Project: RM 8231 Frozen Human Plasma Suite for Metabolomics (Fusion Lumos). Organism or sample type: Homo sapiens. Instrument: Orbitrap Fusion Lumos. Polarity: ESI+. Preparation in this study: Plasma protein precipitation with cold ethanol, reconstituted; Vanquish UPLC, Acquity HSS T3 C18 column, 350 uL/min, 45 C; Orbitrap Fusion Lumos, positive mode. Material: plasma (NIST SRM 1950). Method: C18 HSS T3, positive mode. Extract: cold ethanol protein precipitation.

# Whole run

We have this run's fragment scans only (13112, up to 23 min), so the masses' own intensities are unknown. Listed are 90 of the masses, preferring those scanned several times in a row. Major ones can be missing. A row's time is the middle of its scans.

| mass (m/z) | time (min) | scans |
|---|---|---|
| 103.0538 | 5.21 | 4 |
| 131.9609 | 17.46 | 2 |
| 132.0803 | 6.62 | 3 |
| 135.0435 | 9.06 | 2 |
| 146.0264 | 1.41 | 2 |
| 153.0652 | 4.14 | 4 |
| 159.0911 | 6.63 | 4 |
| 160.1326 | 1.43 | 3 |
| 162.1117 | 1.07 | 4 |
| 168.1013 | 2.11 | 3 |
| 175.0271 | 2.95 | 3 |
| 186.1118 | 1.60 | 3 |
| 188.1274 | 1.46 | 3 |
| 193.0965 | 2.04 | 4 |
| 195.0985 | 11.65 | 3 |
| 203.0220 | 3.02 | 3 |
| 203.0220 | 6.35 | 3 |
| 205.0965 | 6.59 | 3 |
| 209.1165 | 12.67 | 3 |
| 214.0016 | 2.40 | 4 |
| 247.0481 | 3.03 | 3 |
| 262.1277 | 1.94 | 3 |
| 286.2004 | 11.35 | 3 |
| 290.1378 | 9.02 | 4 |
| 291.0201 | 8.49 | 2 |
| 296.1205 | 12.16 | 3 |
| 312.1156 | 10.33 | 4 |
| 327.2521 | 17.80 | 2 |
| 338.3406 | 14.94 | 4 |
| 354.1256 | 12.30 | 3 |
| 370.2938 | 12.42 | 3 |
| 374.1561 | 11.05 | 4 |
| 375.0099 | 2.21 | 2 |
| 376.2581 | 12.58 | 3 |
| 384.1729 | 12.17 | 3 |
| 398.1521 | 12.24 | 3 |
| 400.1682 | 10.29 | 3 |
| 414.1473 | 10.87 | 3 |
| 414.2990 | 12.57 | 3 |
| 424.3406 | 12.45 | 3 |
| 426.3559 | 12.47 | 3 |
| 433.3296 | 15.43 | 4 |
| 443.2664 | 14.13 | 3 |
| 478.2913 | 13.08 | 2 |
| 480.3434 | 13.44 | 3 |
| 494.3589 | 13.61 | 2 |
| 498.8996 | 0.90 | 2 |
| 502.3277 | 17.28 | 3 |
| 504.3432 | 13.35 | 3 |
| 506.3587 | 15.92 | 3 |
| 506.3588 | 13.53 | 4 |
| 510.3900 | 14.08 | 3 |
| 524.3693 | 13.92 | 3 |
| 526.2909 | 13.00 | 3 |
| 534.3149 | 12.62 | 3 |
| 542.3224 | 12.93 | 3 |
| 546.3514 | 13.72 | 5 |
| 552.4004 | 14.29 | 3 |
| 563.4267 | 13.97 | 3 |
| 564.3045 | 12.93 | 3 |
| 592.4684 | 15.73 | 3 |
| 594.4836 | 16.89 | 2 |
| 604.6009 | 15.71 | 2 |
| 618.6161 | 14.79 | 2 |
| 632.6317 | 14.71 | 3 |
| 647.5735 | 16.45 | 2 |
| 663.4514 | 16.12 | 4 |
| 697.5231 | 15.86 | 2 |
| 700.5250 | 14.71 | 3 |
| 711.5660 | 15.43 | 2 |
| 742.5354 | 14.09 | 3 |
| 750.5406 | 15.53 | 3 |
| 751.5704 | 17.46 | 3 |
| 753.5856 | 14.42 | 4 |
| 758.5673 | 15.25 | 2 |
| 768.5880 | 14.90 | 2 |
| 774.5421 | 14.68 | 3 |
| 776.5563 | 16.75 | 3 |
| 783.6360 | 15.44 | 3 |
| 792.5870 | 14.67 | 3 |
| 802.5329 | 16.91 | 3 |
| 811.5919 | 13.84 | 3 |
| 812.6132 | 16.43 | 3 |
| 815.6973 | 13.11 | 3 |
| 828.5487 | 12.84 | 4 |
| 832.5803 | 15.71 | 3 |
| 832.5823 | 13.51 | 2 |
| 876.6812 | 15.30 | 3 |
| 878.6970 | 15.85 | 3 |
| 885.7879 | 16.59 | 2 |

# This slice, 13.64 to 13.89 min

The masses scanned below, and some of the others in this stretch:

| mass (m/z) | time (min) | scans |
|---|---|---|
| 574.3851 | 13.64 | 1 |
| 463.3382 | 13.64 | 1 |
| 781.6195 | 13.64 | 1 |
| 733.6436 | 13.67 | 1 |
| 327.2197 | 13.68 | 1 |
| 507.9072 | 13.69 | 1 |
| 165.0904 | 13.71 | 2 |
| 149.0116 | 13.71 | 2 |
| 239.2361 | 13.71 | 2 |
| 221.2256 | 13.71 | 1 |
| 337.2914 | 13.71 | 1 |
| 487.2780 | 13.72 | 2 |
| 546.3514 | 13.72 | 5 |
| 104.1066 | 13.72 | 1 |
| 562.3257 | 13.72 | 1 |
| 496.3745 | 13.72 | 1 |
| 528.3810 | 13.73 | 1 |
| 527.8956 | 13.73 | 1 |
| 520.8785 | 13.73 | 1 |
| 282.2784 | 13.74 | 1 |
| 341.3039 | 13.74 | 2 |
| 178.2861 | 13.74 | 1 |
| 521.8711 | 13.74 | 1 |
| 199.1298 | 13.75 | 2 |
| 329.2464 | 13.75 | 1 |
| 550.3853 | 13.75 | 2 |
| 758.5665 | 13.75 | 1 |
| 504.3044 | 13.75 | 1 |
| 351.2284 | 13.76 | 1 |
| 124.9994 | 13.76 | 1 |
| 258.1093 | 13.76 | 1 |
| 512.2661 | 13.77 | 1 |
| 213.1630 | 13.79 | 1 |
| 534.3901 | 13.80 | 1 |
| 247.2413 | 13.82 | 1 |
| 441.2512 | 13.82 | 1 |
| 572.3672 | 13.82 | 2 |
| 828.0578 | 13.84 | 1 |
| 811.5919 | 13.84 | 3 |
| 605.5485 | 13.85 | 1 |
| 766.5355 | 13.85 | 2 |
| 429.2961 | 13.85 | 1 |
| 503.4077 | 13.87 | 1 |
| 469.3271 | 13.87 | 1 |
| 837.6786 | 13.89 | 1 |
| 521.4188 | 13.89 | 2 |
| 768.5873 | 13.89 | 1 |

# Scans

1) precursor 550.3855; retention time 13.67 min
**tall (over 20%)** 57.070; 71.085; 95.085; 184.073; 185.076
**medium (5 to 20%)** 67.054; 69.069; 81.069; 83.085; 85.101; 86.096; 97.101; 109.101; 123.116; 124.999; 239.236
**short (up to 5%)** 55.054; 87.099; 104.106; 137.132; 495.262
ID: lysophosphatidylcholine; LPC 20:1; C28H56NO7P; [M+H]+. The chain is known only by its carbons and double bonds.
Peaks:
239.236 = C16H31O+
184.073 = C5H15NO4P+
124.999 = C2H6O4P+
123.116 = C9H15+
109.101 = C8H13+
97.101 = C7H13+
95.085 = C7H11+
86.096 = C5H12N+
85.101 = C6H13+
83.085 = C6H11+
81.069 = C6H9+
71.085 = C5H11+
69.069 = C5H9+
67.054 = C5H7+
57.070 = C4H9+
55.054 = C4H7+

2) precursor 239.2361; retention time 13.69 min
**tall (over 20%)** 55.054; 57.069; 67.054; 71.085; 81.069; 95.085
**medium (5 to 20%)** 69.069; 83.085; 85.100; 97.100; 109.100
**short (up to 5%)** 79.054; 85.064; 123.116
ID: Composition C16H31O+; not identified further.
Peaks:
109.100 = C8H13+ (loss of C8H18O)
97.100 = C7H13+ (loss of C9H18O)
95.085 = C7H11+ (loss of C9H20O)
85.100 = C6H13+ (loss of C10H18O)
83.085 = C6H11+ (loss of C10H20O)
81.069 = C6H9+ (loss of C10H22O)
71.085 = C5H11+ (loss of C11H20O)
69.069 = C5H9+ (loss of C11H22O)
67.054 = C5H7+ (loss of C11H24O)
57.069 = C4H9+ (loss of C12H22O)
55.054 = C4H7+ (loss of C12H24O)

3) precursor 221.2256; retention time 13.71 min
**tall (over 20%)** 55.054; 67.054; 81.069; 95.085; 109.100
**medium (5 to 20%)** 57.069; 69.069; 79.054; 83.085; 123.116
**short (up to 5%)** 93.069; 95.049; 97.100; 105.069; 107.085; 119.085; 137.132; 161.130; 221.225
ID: Composition C16H29+; not identified further.
Peaks:
221.225 = C16H29+ (precursor)
123.116 = C9H15+ (loss of C7H14)
109.100 = C8H13+ (loss of C8H16)
95.085 = C7H11+ (loss of C9H18)
93.069 = C7H9+ (loss of C9H20)
83.085 = C6H11+ (loss of C10H18)
81.069 = C6H9+ (loss of C10H20)
79.054 = C6H7+ (loss of C10H22)
69.069 = C5H9+ (loss of C11H20)
67.054 = C5H7+ (loss of C11H22)
57.069 = C4H9+ (loss of C12H20)
55.054 = C4H7+ (loss of C12H22)

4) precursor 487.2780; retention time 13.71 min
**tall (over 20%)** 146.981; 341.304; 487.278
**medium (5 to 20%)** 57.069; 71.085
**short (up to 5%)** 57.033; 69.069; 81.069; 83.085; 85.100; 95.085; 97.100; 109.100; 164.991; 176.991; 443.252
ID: Composition C23H45NaO7P+; not identified further. Class: Glycerophospholipids. May be an in-source fragment.
Peaks:
487.278 = C23H45NaO7P+ (precursor)
341.304 = C21H41O3+ (loss of C2H4NaO4P)
176.991 = C3H7NaO5P+
146.981 = C2H5NaO4P+
95.085 = C7H11+
85.100 = C6H13+
71.085 = C5H11+
57.069 = C4H9+

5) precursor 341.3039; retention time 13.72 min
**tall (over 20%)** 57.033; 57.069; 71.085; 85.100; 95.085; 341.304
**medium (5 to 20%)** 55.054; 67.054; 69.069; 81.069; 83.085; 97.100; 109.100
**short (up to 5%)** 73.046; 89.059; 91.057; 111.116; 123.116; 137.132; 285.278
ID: Composition C21H41O3+; not identified further.
Peaks:
341.304 = C21H41O3+ (precursor)
123.116 = C9H15+
109.100 = C8H13+
97.100 = C7H13+
95.085 = C7H11+
85.100 = C6H13+
83.085 = C6H11+
81.069 = C6H9+
71.085 = C5H11+
69.069 = C5H9+
67.054 = C5H7+
57.069 = C4H9+
57.033 = C3H5O+
55.054 = C4H7+

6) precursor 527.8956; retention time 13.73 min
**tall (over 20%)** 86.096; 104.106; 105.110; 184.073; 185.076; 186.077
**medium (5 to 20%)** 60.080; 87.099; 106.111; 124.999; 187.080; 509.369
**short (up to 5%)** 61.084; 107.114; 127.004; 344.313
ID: Small ions: 104.106 C5H14NO+, 86.096 C5H12N+, 60.080 C3H10N+. Possible markers: 104.106 (choline).

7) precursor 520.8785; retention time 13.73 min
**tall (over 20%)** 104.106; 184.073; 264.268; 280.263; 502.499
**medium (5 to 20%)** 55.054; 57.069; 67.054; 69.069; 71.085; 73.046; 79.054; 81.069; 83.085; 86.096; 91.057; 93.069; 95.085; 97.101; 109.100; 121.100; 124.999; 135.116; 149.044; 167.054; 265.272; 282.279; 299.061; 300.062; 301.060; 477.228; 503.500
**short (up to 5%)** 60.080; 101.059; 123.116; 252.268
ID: Small ions: 149.044 C6H5N4O+, 135.116 C10H15+, 121.100 C9H13+, 109.100 C8H13+, 104.106 C5H14NO+, 97.101 C7H13+, 95.085 C7H11+, 93.069 C7H9+, 86.096 C5H12N+, 83.085 C6H11+, 81.069 C6H9+, 79.054 C6H7+, 71.085 C5H11+, 69.069 C5H9+, 67.054 C5H7+, 57.069 C4H9+, 55.054 C4H7+. Possible markers: 104.106 (choline).

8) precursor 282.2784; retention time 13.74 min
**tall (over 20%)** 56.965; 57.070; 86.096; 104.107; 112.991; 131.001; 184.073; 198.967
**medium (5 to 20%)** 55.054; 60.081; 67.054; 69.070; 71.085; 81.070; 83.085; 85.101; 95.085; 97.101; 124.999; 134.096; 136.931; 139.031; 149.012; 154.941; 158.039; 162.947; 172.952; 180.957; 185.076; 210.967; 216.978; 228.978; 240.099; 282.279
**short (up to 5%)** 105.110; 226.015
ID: Small ions: 104.107 C5H14NO+, 97.101 C7H13+, 95.085 C7H11+, 86.096 C5H12N+, 85.101 C6H13+, 83.085 C6H11+, 81.070 C6H9+, 71.085 C5H11+, 69.070 C5H9+, 67.054 C5H7+, 60.081 C3H10N+, 57.070 C4H9+, 55.054 C4H7+. Possible markers: 104.107 (choline).

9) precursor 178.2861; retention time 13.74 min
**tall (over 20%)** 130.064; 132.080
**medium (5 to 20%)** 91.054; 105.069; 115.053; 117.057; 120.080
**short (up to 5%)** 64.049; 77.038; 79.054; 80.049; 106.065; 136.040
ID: No annotation.

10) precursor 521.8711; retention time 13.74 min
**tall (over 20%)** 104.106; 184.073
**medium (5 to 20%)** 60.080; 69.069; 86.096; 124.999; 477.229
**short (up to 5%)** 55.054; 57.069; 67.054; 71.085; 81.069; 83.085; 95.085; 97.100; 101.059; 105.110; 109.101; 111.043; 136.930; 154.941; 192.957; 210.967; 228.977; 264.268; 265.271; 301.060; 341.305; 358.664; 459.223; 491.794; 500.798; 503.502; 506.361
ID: Small ions: 104.106 C5H14NO+, 86.096 C5H12N+, 69.069 C5H9+, 60.080 C3H10N+. Possible markers: 104.106 (choline).

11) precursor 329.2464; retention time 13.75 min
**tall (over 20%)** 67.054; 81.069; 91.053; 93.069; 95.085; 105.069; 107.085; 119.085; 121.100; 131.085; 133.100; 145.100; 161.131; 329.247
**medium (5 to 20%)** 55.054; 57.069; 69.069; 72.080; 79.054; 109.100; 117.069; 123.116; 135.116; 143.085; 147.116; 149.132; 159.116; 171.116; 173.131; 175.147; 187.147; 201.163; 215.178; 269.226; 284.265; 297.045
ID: Composition C22H33O2+; not identified further. Class: Fatty Acyls.
Peaks:
329.247 = C22H33O2+ (precursor)
215.178 = C16H23+ (loss of C6H10O2)
201.163 = C15H21+ (loss of C7H12O2)
187.147 = C14H19+ (loss of C8H14O2)
175.147 = C13H19+ (loss of C9H14O2)
173.131 = C13H17+ (loss of C9H16O2)
171.116 = C13H15+ (loss of C9H18O2)
161.131 = C12H17+ (loss of C10H16O2)
159.116 = C12H15+ (loss of C10H18O2)
149.132 = C11H17+ (loss of C11H16O2)
147.116 = C11H15+ (loss of C11H18O2)
145.100 = C11H13+ (loss of C11H20O2)
143.085 = C11H11+ (loss of C11H22O2)
135.116 = C10H15+ (loss of C12H18O2)
133.100 = C10H13+ (loss of C12H20O2)
131.085 = C10H11+ (loss of C12H22O2)
123.116 = C9H15+
121.100 = C9H13+
119.085 = C9H11+
117.069 = C9H9+
109.100 = C8H13+
107.085 = C8H11+
105.069 = C8H9+
95.085 = C7H11+
93.069 = C7H9+
91.053 = C7H7+
81.069 = C6H9+
79.054 = C6H7+
69.069 = C5H9+
67.054 = C5H7+
57.069 = C4H9+
55.054 = C4H7+

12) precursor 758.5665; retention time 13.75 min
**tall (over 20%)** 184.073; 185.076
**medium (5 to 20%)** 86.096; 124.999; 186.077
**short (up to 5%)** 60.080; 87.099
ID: Lipid: PC 34:2 (C42H80NO8P, [M+H]+).
Peaks:
184.073 = C5H15NO4P+
124.999 = C2H6O4P+
86.096 = C5H12N+

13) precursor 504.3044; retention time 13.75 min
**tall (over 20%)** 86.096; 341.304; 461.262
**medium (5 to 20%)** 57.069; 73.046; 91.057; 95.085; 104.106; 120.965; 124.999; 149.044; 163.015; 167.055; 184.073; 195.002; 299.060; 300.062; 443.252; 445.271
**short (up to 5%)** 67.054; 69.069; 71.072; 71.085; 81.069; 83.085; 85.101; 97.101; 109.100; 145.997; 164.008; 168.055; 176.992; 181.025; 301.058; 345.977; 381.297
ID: Tentatively the lipid LPE 18:0 (C23H48NO7P, [M+Na]+).
Peaks:
443.252 = C21H41NaO6P+ (loss of C2H7NO)
195.002 = C3H9NaO6P+
176.992 = C3H7NaO5P+
104.106 = C5H14NO+
95.085 = C7H11+
86.096 = C5H12N+
83.085 = C6H11+
81.069 = C6H9+
69.069 = C5H9+
57.069 = C4H9+

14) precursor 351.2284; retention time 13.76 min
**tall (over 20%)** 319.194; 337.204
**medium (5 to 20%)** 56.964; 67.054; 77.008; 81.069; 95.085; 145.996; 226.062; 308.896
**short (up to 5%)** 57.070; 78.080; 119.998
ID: Composition C19H36KO3+; not identified further. This ion alone may not settle the call. Some main peaks are unassigned, so the spectrum may be mixed.

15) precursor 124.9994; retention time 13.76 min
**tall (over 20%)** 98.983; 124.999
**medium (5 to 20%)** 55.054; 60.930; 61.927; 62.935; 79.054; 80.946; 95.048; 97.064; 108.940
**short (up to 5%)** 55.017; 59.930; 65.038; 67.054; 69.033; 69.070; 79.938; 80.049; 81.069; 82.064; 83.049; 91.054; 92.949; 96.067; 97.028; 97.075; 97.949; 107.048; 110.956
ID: Best ion formula, uncertain: C2H6O4P+. May be an in-source fragment.
Peaks:
124.999 = C2H6O4P+ (precursor)
98.983 = H4O4P+ (loss of C2H2)

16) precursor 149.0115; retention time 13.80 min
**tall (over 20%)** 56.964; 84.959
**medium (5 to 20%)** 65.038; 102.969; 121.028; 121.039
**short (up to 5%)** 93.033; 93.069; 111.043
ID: Probably not a sample metabolite as such: calcium adduct ion, CaC3H9O4+. A better scan would help confirm this.

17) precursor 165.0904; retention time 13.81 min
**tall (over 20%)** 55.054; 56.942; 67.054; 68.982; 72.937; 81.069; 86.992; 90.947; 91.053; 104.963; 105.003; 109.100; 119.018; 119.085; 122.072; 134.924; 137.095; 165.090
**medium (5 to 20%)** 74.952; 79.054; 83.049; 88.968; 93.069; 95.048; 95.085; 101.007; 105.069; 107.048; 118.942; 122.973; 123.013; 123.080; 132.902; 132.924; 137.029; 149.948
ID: Composition C10H13O2+; not identified further. A better scan would help confirm this.

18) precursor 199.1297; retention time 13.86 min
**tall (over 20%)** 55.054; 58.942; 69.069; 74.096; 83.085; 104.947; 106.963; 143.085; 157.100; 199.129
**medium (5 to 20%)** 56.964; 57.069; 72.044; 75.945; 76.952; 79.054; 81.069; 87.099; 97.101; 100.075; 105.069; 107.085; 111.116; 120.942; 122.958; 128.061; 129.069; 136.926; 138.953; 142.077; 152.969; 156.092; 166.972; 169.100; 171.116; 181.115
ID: Small ions: 74.096 C4H12N+, 57.069 C4H9+.

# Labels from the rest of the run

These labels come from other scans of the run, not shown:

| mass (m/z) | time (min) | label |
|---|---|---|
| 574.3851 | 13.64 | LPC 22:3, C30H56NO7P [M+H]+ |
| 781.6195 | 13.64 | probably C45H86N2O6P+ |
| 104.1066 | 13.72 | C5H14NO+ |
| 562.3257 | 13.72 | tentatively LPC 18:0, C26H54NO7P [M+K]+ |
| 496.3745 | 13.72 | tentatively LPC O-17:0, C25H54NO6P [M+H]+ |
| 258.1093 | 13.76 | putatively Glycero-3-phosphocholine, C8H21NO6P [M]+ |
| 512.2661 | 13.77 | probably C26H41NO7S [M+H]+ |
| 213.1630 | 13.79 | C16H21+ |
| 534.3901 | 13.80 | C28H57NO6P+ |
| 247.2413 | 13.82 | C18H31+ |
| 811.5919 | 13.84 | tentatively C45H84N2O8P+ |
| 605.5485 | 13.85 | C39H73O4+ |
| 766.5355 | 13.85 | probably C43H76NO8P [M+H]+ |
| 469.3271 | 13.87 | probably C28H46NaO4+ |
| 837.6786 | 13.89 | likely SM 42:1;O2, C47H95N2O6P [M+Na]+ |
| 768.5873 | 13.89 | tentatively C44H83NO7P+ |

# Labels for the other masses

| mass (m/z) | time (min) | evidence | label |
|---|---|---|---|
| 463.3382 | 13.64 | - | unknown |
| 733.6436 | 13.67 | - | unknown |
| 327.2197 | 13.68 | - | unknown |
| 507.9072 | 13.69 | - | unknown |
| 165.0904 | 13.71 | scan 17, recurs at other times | probably C10H13O2+ (perhaps background, or a peak's tail) |
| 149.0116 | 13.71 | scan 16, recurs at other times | probably a calcium adduct ion (perhaps background, or a peak's tail) |
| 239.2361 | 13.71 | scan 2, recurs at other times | C16H31O+ (perhaps background, or a peak's tail) |
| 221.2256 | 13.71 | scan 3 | C16H29+ |
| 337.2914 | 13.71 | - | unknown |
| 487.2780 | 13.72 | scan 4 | C23H45NaO7P+ |
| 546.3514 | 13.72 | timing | probably [M+Na]+ of the molecule that gives 562.3257 (tentatively LPC 18:0) |
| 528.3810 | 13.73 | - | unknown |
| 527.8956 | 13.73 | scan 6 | unknown |
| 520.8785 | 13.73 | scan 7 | unknown |
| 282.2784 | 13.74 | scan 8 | unknown |
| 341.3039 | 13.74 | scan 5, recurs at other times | C21H41O3+ (perhaps background, or a peak's tail) |
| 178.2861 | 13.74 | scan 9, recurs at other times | unknown (perhaps background, or a peak's tail) |
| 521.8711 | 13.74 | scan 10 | unknown |
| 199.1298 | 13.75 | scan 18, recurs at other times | unknown (perhaps background, or a peak's tail) |
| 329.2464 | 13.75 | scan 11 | C22H33O2+ |
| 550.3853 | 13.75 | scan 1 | LPC 20:1, C28H56NO7P [M+H]+ |
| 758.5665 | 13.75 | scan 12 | PC 34:2, C42H80NO8P [M+H]+ |
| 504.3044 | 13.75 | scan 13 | tentatively LPE 18:0, C23H48NO7P [M+Na]+ |
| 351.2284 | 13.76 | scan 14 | probably C19H36KO3+ (the spectrum may be mixed) |
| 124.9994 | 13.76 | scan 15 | tentatively C2H6O4P+ |
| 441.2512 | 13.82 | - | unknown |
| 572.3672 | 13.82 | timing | probably [M+Na]+ of the molecule that gives 550.3853 (LPC 20:1) |
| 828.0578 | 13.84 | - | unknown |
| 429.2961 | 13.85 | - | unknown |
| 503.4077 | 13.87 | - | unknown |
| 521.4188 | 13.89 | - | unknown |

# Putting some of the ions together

- At 13.72 min, 2 masses probably come from one molecule, tentatively LPC 18:0 (C26H54NO7P): 562.3257 [M+K]+ and 546.3514 [M+Na]+.
- At 13.75 min, 2 masses probably come from one molecule, LPC 20:1 (C28H56NO7P): 550.3853 [M+H]+ and 572.3672 [M+Na]+.